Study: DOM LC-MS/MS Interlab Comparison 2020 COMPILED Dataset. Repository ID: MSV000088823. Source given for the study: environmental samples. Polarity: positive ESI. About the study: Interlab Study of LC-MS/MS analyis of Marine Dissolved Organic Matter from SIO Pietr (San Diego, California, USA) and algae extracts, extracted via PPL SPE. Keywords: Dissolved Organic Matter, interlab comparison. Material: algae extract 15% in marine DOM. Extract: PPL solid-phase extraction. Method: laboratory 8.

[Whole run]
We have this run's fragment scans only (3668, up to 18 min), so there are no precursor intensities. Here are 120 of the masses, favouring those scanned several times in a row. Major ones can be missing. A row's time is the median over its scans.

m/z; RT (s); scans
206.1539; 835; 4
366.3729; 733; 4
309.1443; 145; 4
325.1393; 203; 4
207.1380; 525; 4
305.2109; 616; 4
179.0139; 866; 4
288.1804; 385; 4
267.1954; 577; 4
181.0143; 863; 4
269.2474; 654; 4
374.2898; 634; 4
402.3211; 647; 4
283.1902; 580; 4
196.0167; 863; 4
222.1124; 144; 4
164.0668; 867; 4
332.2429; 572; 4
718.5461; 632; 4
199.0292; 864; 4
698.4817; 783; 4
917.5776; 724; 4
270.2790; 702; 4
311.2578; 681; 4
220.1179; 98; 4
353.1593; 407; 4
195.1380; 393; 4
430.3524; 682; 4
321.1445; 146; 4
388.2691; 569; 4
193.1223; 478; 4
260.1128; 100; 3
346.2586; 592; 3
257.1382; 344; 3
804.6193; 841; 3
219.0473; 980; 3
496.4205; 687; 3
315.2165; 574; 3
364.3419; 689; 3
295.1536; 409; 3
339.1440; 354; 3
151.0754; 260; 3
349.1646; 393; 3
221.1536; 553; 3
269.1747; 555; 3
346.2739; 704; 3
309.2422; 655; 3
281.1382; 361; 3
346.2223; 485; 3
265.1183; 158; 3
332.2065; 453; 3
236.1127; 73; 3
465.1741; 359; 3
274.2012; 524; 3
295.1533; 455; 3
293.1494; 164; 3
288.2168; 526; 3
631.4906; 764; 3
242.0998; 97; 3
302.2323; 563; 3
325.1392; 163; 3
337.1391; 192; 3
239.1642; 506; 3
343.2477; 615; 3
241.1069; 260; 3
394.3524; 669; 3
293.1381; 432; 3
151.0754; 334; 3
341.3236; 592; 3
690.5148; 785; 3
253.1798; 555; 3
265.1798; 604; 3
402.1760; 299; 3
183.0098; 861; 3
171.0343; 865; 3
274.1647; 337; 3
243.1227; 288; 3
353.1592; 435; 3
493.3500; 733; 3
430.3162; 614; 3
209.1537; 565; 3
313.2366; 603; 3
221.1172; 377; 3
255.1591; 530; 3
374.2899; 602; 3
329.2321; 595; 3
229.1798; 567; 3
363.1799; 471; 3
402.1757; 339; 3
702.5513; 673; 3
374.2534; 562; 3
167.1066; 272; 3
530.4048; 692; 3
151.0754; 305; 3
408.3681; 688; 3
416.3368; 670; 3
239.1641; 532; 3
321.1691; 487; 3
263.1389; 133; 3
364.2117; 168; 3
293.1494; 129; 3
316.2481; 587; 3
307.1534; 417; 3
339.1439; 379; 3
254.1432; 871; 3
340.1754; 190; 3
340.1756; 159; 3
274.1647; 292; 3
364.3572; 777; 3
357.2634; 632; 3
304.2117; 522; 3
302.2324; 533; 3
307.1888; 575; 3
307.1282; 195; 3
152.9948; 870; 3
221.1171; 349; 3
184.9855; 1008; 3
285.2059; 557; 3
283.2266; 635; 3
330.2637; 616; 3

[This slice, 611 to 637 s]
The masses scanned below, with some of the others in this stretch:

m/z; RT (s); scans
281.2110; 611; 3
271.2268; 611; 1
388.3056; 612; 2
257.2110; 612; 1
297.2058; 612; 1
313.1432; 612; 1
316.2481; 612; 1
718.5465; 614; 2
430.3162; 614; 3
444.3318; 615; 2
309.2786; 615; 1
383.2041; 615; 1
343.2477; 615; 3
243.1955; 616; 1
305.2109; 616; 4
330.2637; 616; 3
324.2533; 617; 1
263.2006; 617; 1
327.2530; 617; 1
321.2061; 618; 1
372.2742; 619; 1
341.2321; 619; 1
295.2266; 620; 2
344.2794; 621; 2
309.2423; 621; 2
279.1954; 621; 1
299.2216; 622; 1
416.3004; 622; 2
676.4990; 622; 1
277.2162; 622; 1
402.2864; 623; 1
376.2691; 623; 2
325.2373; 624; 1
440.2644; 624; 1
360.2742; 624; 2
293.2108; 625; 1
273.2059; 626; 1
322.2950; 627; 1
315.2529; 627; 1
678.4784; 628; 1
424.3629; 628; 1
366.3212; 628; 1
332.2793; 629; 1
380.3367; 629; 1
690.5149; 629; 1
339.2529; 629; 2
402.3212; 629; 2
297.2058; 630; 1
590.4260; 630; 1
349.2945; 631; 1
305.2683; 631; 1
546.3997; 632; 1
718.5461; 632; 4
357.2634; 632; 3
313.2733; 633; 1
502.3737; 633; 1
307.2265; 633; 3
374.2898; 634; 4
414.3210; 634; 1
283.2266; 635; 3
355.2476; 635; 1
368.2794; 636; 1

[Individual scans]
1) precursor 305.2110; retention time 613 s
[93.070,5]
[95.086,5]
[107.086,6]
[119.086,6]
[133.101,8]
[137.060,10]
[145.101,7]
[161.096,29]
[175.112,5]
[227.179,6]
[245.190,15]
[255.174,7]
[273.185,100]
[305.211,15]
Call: The ion is C19H29O3+. (p = 1.00).
Candidates for C19H28O3 [M+H]+, with the chance of each:
  CCC=CC=C1C(=O)C=CC1CCCCCCCC(=O)OC (0.21)
  other (0.79)
Assigned peaks:
  305.211: C19H29O3+ precursor
  273.185: C18H25O2+
  255.174: C18H23O+
  245.190: C17H25O+
  227.179: C17H23+
  175.112: C12H15O+
  161.096: C11H13O+
  145.101: C11H13+
  137.060: C8H9O2+
  133.101: C10H13+
  119.086: C9H11+
  107.086: C8H11+
  95.086: C7H11+
  93.070: C7H9+

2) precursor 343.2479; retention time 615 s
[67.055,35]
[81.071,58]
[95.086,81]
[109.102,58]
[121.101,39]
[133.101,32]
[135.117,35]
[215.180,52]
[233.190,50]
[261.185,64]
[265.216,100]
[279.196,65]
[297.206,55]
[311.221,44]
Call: Ion C19H35O5+, likely [M+H]+ of C19H34O5; structure open. (p = 0.93). Class: Fatty Acyls.
Assigned peaks:
  311.221: C18H31O4+
  297.206: C17H29O4+
  279.196: C17H27O3+
  265.216: C17H29O2+
  261.185: C17H25O2+
  233.190: C16H25O+
  215.180: C16H23+
  135.117: C10H15+
  133.101: C10H13+
  121.101: C9H13+
  109.102: C8H13+
  95.086: C7H11+
  81.071: C6H9+
  67.055: C5H7+

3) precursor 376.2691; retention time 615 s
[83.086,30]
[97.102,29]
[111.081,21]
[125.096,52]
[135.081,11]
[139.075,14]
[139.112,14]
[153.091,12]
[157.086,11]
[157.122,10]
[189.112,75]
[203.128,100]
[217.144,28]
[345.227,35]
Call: Ion C19H38NO6+, likely [M+NH4]+ of C19H34O6; structure open. (p = 0.88).
Assigned peaks:
  345.227: C18H33O6+
  217.144: C11H21O4+
  203.128: C10H19O4+
  189.112: C9H17O4+
  157.122: C9H17O2+
  157.086: C8H13O3+
  153.091: C9H13O2+
  139.112: C9H15O+
  139.075: C8H11O2+
  135.081: C9H11O+
  125.096: C8H13O+
  111.081: C7H11O+
  97.102: C7H13+
  83.086: C6H11+

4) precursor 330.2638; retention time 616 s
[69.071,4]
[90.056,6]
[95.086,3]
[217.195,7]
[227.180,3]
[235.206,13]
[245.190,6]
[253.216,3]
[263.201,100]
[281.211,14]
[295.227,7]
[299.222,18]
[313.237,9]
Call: Ion C18H36NO4+, likely [M+NH4]+ of C18H32O4; structure open. (p = 0.98).
Assigned peaks:
  313.237: C18H33O4+
  299.222: C17H31O4+
  295.227: C18H31O3+
  281.211: C17H29O3+
  263.201: C17H27O2+
  245.190: C17H25O+
  235.206: C16H27O+
  217.195: C16H25+

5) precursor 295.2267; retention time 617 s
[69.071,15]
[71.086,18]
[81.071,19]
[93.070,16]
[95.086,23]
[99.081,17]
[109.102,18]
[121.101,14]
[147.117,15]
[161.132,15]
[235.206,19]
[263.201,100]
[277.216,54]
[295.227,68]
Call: Elutes with scan 4, and the two masses fit one molecule, C18H32O4, as [M+NH4]+ there and [M+H-H2O]+ here. The ion is then C18H31O3+.
Assigned peaks:
  295.227: C18H31O3+ precursor
  277.216: C18H29O2+
  263.201: C17H27O2+
  235.206: C16H27O+
  161.132: C12H17+
  147.117: C11H15+
  121.101: C9H13+
  109.102: C8H13+
  99.081: C6H11O+
  95.086: C7H11+
  93.070: C7H9+
  81.071: C6H9+
  71.086: C5H11+
  69.071: C5H9+

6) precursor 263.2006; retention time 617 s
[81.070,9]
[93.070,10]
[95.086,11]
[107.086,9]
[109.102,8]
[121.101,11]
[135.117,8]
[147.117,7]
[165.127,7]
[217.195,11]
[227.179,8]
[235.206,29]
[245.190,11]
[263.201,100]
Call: The ion is C17H27O2+. (p = 1.00).
Assigned peaks:
  263.201: C17H27O2+ precursor
  245.190: C17H25O+
  235.206: C16H27O+
  227.179: C17H23+
  217.195: C16H25+
  165.127: C11H17O+
  147.117: C11H15+
  135.117: C10H15+
  121.101: C9H13+
  109.102: C8H13+
  107.086: C8H11+
  95.086: C7H11+
  93.070: C7H9+
  81.070: C6H9+

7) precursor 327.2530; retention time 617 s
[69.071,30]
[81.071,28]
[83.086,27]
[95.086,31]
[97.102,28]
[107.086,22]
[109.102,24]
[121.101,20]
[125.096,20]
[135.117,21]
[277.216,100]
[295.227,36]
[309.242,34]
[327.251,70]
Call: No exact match. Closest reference: FA 18:1;O methyl ester ([M+H-H2O]+ 295.2632), shifted by +31.9898 (+O2). That gives C19H35O4+. The formula is firmer than the structure.
Assigned peaks:
  327.251: C19H35O4+ precursor
  295.227: C18H31O3+
  277.216: C18H29O2+
  135.117: C10H15+
  125.096: C8H13O+
  121.101: C9H13+
  109.102: C8H13+
  107.086: C8H11+
  97.102: C7H13+
  95.086: C7H11+
  83.086: C6H11+
  81.071: C6H9+
  69.071: C5H9+

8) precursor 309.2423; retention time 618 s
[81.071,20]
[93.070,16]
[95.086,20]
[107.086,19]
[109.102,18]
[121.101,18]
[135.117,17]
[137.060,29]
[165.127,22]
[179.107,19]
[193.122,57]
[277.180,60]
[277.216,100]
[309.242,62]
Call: The ion is C19H33O3+. (p = 1.00).
Assigned peaks:
  309.242: C19H33O3+ precursor
  277.216: C18H29O2+
  193.122: C12H17O2+
  179.107: C11H15O2+
  165.127: C11H17O+
  137.060: C8H9O2+
  135.117: C10H15+
  121.101: C9H13+
  109.102: C8H13+
  107.086: C8H11+
  95.086: C7H11+
  93.070: C7H9+
  81.071: C6H9+

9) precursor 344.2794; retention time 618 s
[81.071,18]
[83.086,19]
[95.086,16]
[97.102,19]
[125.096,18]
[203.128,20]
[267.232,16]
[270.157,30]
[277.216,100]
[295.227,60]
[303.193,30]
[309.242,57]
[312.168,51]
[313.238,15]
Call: The ion is C19H38NO4+. (p = 1.00).
Assigned peaks:
  313.238: C18H33O4+
  309.242: C19H33O3+
  295.227: C18H31O3+
  277.216: C18H29O2+
  267.232: C17H31O2+
  203.128: C10H19O4+
  125.096: C8H13O+
  97.102: C7H13+
  95.086: C7H11+
  83.086: C6H11+
  81.071: C6H9+

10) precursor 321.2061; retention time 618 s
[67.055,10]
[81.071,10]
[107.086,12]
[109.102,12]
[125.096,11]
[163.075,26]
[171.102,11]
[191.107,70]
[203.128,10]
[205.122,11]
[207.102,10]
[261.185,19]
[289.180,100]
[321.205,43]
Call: The ion is C19H29O4+. (p = 0.99).
Assigned peaks:
  321.205: C19H29O4+ precursor
  289.180: C18H25O3+
  261.185: C17H25O2+
  207.102: C12H15O3+
  205.122: C13H17O2+
  203.128: C10H19O4+
  191.107: C12H15O2+
  171.102: C9H15O3+
  163.075: C10H11O2+
  125.096: C8H13O+
  109.102: C8H13+
  107.086: C8H11+
  81.071: C6H9+
  67.055: C5H7+

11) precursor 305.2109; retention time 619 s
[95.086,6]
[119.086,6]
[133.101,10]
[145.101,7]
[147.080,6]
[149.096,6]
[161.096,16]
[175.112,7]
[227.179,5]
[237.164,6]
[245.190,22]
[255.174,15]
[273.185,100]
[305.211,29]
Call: The ion is C19H29O3+. (p = 1.00).
Assigned peaks:
  305.211: C19H29O3+ precursor
  273.185: C18H25O2+
  255.174: C18H23O+
  245.190: C17H25O+
  237.164: C18H21+
  227.179: C17H23+
  175.112: C12H15O+
  161.096: C11H13O+
  149.096: C10H13O+
  147.080: C10H11O+
  145.101: C11H13+
  133.101: C10H13+
  119.086: C9H11+
  95.086: C7H11+

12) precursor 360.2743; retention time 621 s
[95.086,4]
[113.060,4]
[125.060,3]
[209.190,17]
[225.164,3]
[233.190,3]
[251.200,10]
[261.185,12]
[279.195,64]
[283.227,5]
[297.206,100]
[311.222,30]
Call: The ion is C19H38NO5+. (p = 1.00).
Assigned peaks:
  311.222: C18H31O4+
  297.206: C17H29O4+
  283.227: C17H31O3+
  279.195: C17H27O3+
  261.185: C17H25O2+
  251.200: C16H27O2+
  209.190: C14H25O+

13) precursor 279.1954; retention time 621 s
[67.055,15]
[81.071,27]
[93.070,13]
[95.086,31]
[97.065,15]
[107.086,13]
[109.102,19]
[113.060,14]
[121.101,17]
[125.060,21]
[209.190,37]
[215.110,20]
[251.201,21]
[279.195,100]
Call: The ion is C17H27O3+. (p = 1.00).
Assigned peaks:
  279.195: C17H27O3+ precursor
  251.201: C16H27O2+
  209.190: C14H25O+
  125.060: C7H9O2+
  121.101: C9H13+
  113.060: C6H9O2+
  109.102: C8H13+
  107.086: C8H11+
  97.065: C6H9O+
  95.086: C7H11+
  93.070: C7H9+
  81.071: C6H9+
  67.055: C5H7+

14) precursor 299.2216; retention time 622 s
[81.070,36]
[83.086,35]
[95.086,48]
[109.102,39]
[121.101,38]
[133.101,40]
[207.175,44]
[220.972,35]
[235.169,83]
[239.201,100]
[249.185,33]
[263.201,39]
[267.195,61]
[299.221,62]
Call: The ion is C17H31O4+. (p = 1.00).
Assigned peaks:
  299.221: C17H31O4+ precursor
  267.195: C16H27O3+
  263.201: C17H27O2+
  249.185: C16H25O2+
  239.201: C15H27O2+
  235.169: C15H23O2+
  207.175: C14H23O+
  133.101: C10H13+
  121.101: C9H13+
  109.102: C8H13+
  95.086: C7H11+
  83.086: C6H11+
  81.070: C6H9+

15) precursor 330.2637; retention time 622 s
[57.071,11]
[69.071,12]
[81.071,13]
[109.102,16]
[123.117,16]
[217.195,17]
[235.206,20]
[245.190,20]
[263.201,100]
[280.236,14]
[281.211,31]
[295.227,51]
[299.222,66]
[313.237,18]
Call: Ion C18H36NO4+, likely [M+NH4]+ of C18H32O4; structure open. (p = 0.95).
Assigned peaks:
  313.237: C18H33O4+
  299.222: C17H31O4+
  295.227: C18H31O3+
  281.211: C17H29O3+
  263.201: C17H27O2+
  245.190: C17H25O+
  235.206: C16H27O+
  217.195: C16H25+
  123.117: C9H15+
  109.102: C8H13+
  81.071: C6H9+
  69.071: C5H9+
  57.071: C4H9+

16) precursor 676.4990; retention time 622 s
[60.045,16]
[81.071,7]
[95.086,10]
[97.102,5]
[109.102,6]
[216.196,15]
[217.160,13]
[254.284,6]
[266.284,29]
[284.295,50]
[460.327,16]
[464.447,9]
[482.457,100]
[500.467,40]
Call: Ion C36H70NO10+, likely [M+H]+ of C36H69NO10; structure open. (p = 0.96).
Candidates for C36H69NO10 [M+H]+, with the chance of each:
  CCCCCCCCCCCCCCCC(O)C(COC1OC(C(=O)O)C(O)C(O)C1O)NC(=O)C(O)CCCCCCCCCC (in silico) (0.19)
  other (0.81)
Assigned peaks:
  500.467: C30H62NO4+
  482.457: C30H60NO3+
  464.447: C30H58NO2+
  460.327: C24H46NO7+
  284.295: C18H38NO+
  266.284: C18H36N+
  254.284: C17H36N+
  217.160: C15H21O+
  216.196: C12H26NO2+
  109.102: C8H13+
  97.102: C7H13+
  95.086: C7H11+
  81.071: C6H9+
  60.045: C2H6NO+

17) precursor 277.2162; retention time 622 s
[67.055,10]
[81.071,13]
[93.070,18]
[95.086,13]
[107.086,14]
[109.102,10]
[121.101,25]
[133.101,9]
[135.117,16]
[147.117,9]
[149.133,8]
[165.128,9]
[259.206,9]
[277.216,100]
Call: The ion is C18H29O2+. (p = 1.00).
Assigned peaks:
  277.216: C18H29O2+ precursor
  259.206: C18H27O+
  165.128: C11H17O+
  149.133: C11H17+
  147.117: C11H15+
  135.117: C10H15+
  133.101: C10H13+
  121.101: C9H13+
  109.102: C8H13+
  107.086: C8H11+
  95.086: C7H11+
  93.070: C7H9+
  81.071: C6H9+
  67.055: C5H7+

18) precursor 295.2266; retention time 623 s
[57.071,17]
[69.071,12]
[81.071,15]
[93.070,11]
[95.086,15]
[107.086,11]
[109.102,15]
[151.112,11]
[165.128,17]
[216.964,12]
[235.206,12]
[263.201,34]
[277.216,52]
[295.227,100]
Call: Comes out with scan 4, and together they fit one molecule, C18H32O4, as [M+NH4]+ there and [M+H-H2O]+ here. So this ion is probably C18H31O3+.
Candidates for C18H30O3 [M+H]+, with the chance of each:
  8-(5-hexylfuran-2-yl)octanoic acid, CCCCCCc1ccc(CCCCCCCC(=O)O)o1 (0.16)
  other (0.84)
Assigned peaks:
  295.227: C18H31O3+ precursor
  277.216: C18H29O2+
  263.201: C17H27O2+
  235.206: C16H27O+
  165.128: C11H17O+
  151.112: C10H15O+
  109.102: C8H13+
  107.086: C8H11+
  95.086: C7H11+
  93.070: C7H9+
  81.071: C6H9+
  69.071: C5H9+
  57.071: C4H9+

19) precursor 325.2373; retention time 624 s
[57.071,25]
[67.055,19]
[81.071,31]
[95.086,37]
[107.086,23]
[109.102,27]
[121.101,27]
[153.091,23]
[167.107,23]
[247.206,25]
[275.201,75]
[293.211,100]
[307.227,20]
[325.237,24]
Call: The ion is C19H33O4+. (p = 1.00).
Assigned peaks:
  325.237: C19H33O4+ precursor
  307.227: C19H31O3+
  293.211: C18H29O3+
  275.201: C18H27O2+
  247.206: C17H27O+
  167.107: C10H15O2+
  153.091: C9H13O2+
  121.101: C9H13+
  109.102: C8H13+
  107.086: C8H11+
  95.086: C7H11+
  81.071: C6H9+
  67.055: C5H7+
  57.071: C4H9+

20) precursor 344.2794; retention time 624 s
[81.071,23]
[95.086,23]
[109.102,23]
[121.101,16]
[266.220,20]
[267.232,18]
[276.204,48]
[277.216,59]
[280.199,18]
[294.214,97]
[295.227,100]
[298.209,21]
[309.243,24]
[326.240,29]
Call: Ion C19H38NO4+, likely [M+NH4]+ of C19H34O4; structure open. (p = 0.96).
Assigned peaks:
  309.243: C19H33O3+
  295.227: C18H31O3+
  277.216: C18H29O2+
  267.232: C17H31O2+
  121.101: C9H13+
  109.102: C8H13+
  95.086: C7H11+
  81.071: C6H9+

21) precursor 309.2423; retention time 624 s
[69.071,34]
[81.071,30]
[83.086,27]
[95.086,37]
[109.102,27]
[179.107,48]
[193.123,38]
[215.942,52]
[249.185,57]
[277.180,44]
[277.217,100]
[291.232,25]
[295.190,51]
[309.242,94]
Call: Elutes with scan 20, and together they fit one molecule, C19H34O4, as [M+NH4]+ there and [M+H-H2O]+ here. That would make the ion C19H33O3+.
Assigned peaks:
  309.242: C19H33O3+ precursor
  291.232: C19H31O2+
  277.217: C18H29O2+
  249.185: C16H25O2+
  193.123: C12H17O2+
  179.107: C11H15O2+
  109.102: C8H13+
  95.086: C7H11+
  83.086: C6H11+
  81.071: C6H9+
  69.071: C5H9+

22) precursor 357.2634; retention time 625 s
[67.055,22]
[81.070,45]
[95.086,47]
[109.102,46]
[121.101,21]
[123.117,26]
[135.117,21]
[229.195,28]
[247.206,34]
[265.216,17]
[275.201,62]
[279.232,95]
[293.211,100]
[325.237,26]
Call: Ion C20H37O5+, likely [M+H]+ of C20H36O5; structure open. (p = 0.95).
Assigned peaks:
  325.237: C19H33O4+
  293.211: C18H29O3+
  279.232: C18H31O2+
  275.201: C18H27O2+
  265.216: C17H29O2+
  247.206: C17H27O+
  229.195: C17H25+
  135.117: C10H15+
  123.117: C9H15+
  121.101: C9H13+
  109.102: C8H13+
  95.086: C7H11+
  81.070: C6H9+
  67.055: C5H7+

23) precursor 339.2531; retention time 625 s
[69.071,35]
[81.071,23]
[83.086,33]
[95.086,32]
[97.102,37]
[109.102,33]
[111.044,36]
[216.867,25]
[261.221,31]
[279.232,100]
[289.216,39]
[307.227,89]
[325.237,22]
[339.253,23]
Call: The ion is C20H35O4+. (p = 1.00).
Assigned peaks:
  339.253: C20H35O4+ precursor
  325.237: C19H33O4+
  307.227: C19H31O3+
  289.216: C19H29O2+
  279.232: C18H31O2+
  261.221: C18H29O+
  111.044: C6H7O2+
  109.102: C8H13+
  97.102: C7H13+
  95.086: C7H11+
  83.086: C6H11+
  81.071: C6H9+
  69.071: C5H9+

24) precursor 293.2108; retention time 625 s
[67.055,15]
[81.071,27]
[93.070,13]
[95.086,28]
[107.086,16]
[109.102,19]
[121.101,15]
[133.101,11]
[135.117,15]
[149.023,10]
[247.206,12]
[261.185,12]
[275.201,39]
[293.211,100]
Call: The ion is C18H29O3+. (p = 1.00). Class: Fatty Acyls.
Assigned peaks:
  293.211: C18H29O3+ precursor
  275.201: C18H27O2+
  261.185: C17H25O2+
  247.206: C17H27O+
  135.117: C10H15+
  133.101: C10H13+
  121.101: C9H13+
  109.102: C8H13+
  107.086: C8H11+
  95.086: C7H11+
  93.070: C7H9+
  81.071: C6H9+
  67.055: C5H7+

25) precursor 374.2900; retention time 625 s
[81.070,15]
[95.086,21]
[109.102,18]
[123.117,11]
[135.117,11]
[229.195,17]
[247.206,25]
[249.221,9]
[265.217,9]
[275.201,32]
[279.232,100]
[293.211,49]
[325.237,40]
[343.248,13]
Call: Comes out with scan 22, and together they fit one molecule, C20H36O5, as [M+H]+ there and [M+NH4]+ here. That would make the ion C20H40NO5+.
Assigned peaks:
  343.248: C19H35O5+
  325.237: C19H33O4+
  293.211: C18H29O3+
  279.232: C18H31O2+
  275.201: C18H27O2+
  265.217: C17H29O2+
  249.221: C17H29O+
  247.206: C17H27O+
  229.195: C17H25+
  135.117: C10H15+
  123.117: C9H15+
  109.102: C8H13+
  95.086: C7H11+
  81.070: C6H9+

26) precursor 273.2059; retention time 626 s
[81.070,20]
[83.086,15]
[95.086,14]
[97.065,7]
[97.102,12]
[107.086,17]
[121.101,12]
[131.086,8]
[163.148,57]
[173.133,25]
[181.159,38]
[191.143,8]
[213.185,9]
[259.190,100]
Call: The ion is C15H29O4+. (p = 1.00).
Assigned peaks:
  259.190: C14H27O4+
  213.185: C13H25O2+
  191.143: C13H19O+
  181.159: C12H21O+
  173.133: C13H17+
  163.148: C12H19+
  131.086: C10H11+
  121.101: C9H13+
  107.086: C8H11+
  97.102: C7H13+
  97.065: C6H9O+
  95.086: C7H11+
  83.086: C6H11+
  81.070: C6H9+

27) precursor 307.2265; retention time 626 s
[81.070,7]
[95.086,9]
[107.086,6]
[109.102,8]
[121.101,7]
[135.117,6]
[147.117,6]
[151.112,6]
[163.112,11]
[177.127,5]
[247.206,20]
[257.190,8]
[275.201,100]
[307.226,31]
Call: The ion is C19H31O3+. (p = 1.00).
Assigned peaks:
  307.226: C19H31O3+ precursor
  275.201: C18H27O2+
  257.190: C18H25O+
  247.206: C17H27O+
  177.127: C12H17O+
  163.112: C11H15O+
  151.112: C10H15O+
  147.117: C11H15+
  135.117: C10H15+
  121.101: C9H13+
  109.102: C8H13+
  107.086: C8H11+
  95.086: C7H11+
  81.070: C6H9+

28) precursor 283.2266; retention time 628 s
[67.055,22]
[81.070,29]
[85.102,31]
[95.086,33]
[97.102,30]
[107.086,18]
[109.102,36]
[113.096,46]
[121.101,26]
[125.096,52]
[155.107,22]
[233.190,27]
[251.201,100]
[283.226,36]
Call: The ion is C17H31O3+. (p = 1.00).
Assigned peaks:
  283.226: C17H31O3+ precursor
  251.201: C16H27O2+
  233.190: C16H25O+
  155.107: C9H15O2+
  125.096: C8H13O+
  121.101: C9H13+
  113.096: C7H13O+
  109.102: C8H13+
  107.086: C8H11+
  97.102: C7H13+
  95.086: C7H11+
  85.102: C6H13+
  81.070: C6H9+
  67.055: C5H7+

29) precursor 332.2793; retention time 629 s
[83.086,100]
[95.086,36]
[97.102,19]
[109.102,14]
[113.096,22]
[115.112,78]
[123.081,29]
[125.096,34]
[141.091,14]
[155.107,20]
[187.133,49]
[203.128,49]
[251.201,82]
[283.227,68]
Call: Ion C18H38NO4+, likely [M+NH4]+ of C18H34O4; structure open. (p = 0.90).
Assigned peaks:
  283.227: C17H31O3+
  251.201: C16H27O2+
  203.128: C10H19O4+
  187.133: C10H19O3+
  155.107: C9H15O2+
  141.091: C8H13O2+
  125.096: C8H13O+
  123.081: C8H11O+
  115.112: C7H15O+
  113.096: C7H13O+
  109.102: C8H13+
  97.102: C7H13+
  95.086: C7H11+
  83.086: C6H11+

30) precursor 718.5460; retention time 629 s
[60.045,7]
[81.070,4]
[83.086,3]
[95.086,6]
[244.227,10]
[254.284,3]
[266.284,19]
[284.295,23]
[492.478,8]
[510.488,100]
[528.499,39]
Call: Ion C39H76NO10+, likely [M+H]+ of C39H75NO10; structure open. (p = 0.93). Class: Sphingolipids.
Candidates for C39H75NO10 [M+H]+, with the chance of each:
  CCCCCCCCCCCCCCCC(O)C(COC1OC(C(=O)OC)C(O)C(O)C1O)NC(=O)C(O)CCCCCCCCCCCC (0.16)
  other (0.84)
Assigned peaks:
  528.499: C32H66NO4+
  510.488: C32H64NO3+
  492.478: C32H62NO2+
  284.295: C18H38NO+
  266.284: C18H36N+
  244.227: C14H30NO2+
  95.086: C7H11+
  81.070: C6H9+
  60.045: C2H6NO+

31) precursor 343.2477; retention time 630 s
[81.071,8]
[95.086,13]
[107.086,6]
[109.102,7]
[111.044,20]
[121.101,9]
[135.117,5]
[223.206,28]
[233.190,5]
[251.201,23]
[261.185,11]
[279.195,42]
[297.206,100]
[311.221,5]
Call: Ion C19H35O5+, likely [M+H]+ of C19H34O5; structure open. (p = 0.96). Class: Fatty Acyls.
Assigned peaks:
  297.206: C17H29O4+
  279.195: C17H27O3+
  261.185: C17H25O2+
  251.201: C16H27O2+
  233.190: C16H25O+
  223.206: C15H27O+
  135.117: C10H15+
  121.101: C9H13+
  111.044: C6H7O2+
  109.102: C8H13+
  107.086: C8H11+
  95.086: C7H11+
  81.071: C6H9+

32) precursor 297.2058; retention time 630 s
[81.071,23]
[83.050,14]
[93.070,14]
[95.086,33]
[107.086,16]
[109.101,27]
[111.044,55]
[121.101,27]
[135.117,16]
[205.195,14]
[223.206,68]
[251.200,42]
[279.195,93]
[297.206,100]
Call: The ion is C17H29O4+. (p = 0.94).
Assigned peaks:
  297.206: C17H29O4+ precursor
  279.195: C17H27O3+
  251.200: C16H27O2+
  223.206: C15H27O+
  205.195: C15H25+
  135.117: C10H15+
  121.101: C9H13+
  111.044: C6H7O2+
  109.101: C8H13+
  107.086: C8H11+
  95.086: C7H11+
  93.070: C7H9+
  83.050: C5H7O+
  81.071: C6H9+

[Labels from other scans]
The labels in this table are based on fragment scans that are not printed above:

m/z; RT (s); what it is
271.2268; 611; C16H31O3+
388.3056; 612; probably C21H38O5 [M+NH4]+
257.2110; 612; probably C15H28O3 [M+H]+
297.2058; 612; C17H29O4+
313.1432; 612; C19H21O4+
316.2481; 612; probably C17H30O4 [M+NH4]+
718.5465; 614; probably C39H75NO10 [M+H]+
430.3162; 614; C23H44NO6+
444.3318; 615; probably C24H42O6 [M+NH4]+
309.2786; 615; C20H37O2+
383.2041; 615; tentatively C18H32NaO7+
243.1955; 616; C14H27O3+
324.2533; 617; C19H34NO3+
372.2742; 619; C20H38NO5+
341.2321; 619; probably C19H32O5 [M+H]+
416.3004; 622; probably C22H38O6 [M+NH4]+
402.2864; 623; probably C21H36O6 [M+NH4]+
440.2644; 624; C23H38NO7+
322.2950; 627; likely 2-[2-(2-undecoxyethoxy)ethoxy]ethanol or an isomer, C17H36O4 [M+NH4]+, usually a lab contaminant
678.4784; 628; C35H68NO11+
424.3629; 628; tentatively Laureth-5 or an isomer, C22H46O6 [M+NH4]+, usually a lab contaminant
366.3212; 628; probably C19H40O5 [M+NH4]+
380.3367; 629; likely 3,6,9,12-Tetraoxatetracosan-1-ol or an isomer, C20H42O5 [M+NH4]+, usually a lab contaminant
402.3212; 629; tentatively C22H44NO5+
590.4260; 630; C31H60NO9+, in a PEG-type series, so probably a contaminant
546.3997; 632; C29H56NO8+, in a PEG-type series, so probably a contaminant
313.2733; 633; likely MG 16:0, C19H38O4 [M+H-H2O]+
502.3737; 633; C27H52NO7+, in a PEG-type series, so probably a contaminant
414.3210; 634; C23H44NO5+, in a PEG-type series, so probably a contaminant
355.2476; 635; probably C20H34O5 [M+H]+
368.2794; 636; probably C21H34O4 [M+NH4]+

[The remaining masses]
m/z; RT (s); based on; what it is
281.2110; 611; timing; probably [M+H-H2O]+ of the molecule that gives 316.2481 (C17H30O4)
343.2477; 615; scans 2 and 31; probably C19H34O5 [M+H]+
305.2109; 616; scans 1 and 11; C19H29O3+
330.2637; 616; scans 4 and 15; probably C18H32O4 [M+NH4]+
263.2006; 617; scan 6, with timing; probably [M+H-2H2O]+ of the molecule that gives 316.2481 (C17H30O4)
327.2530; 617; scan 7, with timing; probably [M+H]+ of the molecule that gives 344.2794 (C19H34O4)
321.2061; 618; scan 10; C19H29O4+
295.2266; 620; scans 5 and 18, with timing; probably [M+H-H2O]+ of the molecule that gives 330.2637 (C18H32O4)
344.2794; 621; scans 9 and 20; probably C19H34O4 [M+NH4]+
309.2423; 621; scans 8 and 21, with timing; probably [M+H-H2O]+ of the molecule that gives 344.2794 (C19H34O4)
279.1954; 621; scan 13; C17H27O3+
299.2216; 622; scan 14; C17H31O4+
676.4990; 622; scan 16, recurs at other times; probably C36H69NO10 [M+H]+ (perhaps background, or a peak's tail)
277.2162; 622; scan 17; C18H29O2+
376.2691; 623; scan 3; probably C19H34O6 [M+NH4]+
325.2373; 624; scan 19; C19H33O4+
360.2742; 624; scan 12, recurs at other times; C19H38NO5+ (perhaps background, or a peak's tail)
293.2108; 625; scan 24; C18H29O3+, in a PEG-type series, so probably a contaminant
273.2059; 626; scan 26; C15H29O4+
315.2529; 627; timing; probably [M+H]+ of the molecule that gives 332.2793 (C18H34O4)
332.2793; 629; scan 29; probably C18H34O4 [M+NH4]+
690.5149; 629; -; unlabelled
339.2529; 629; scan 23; C20H35O4+
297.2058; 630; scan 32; C17H29O4+
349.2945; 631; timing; probably [M+H]+ of the molecule that gives 366.3212 (C19H40O5)
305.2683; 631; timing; probably [M+H]+ of the molecule that gives 322.2950 (likely 2-[2-(2-undecoxyethoxy)ethoxy]ethanol or an isomer), usually a lab contaminant
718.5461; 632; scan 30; probably C39H75NO10 [M+H]+
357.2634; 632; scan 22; probably C20H36O5 [M+H]+
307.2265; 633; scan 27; C19H31O3+
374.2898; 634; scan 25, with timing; probably [M+NH4]+ of the molecule that gives 357.2634 (C20H36O5)
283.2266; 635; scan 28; C17H31O3+

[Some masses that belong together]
- At 612 s, 3 masses probably come from one molecule, C17H30O4: 316.2481 [M+NH4]+, 281.2110 [M+H-H2O]+ and 263.2006 [M+H-2H2O]+.
- At 616 s, 2 masses probably come from one molecule, C18H32O4: 330.2637 [M+NH4]+ and 295.2266 [M+H-H2O]+.
- At 621 s, 3 masses probably come from one molecule, C19H34O4: 344.2794 [M+NH4]+, 327.2530 [M+H]+ and 309.2423 [M+H-H2O]+.
- At 627 s, 2 masses probably come from one molecule, likely 2-[2-(2-undecoxyethoxy)ethoxy]ethanol or an isomer (C17H36O4), usually a lab contaminant: 322.2950 [M+NH4]+ and 305.2683 [M+H]+.
- At 628 s, 2 masses probably come from one molecule, C19H40O5: 366.3212 [M+NH4]+ and 349.2945 [M+H]+.
- At 629 s, 2 masses probably come from one molecule, C18H34O4: 332.2793 [M+NH4]+ and 315.2529 [M+H]+.
- At 632 s, 2 masses probably come from one molecule, C20H36O5: 357.2634 [M+H]+ and 374.2898 [M+NH4]+.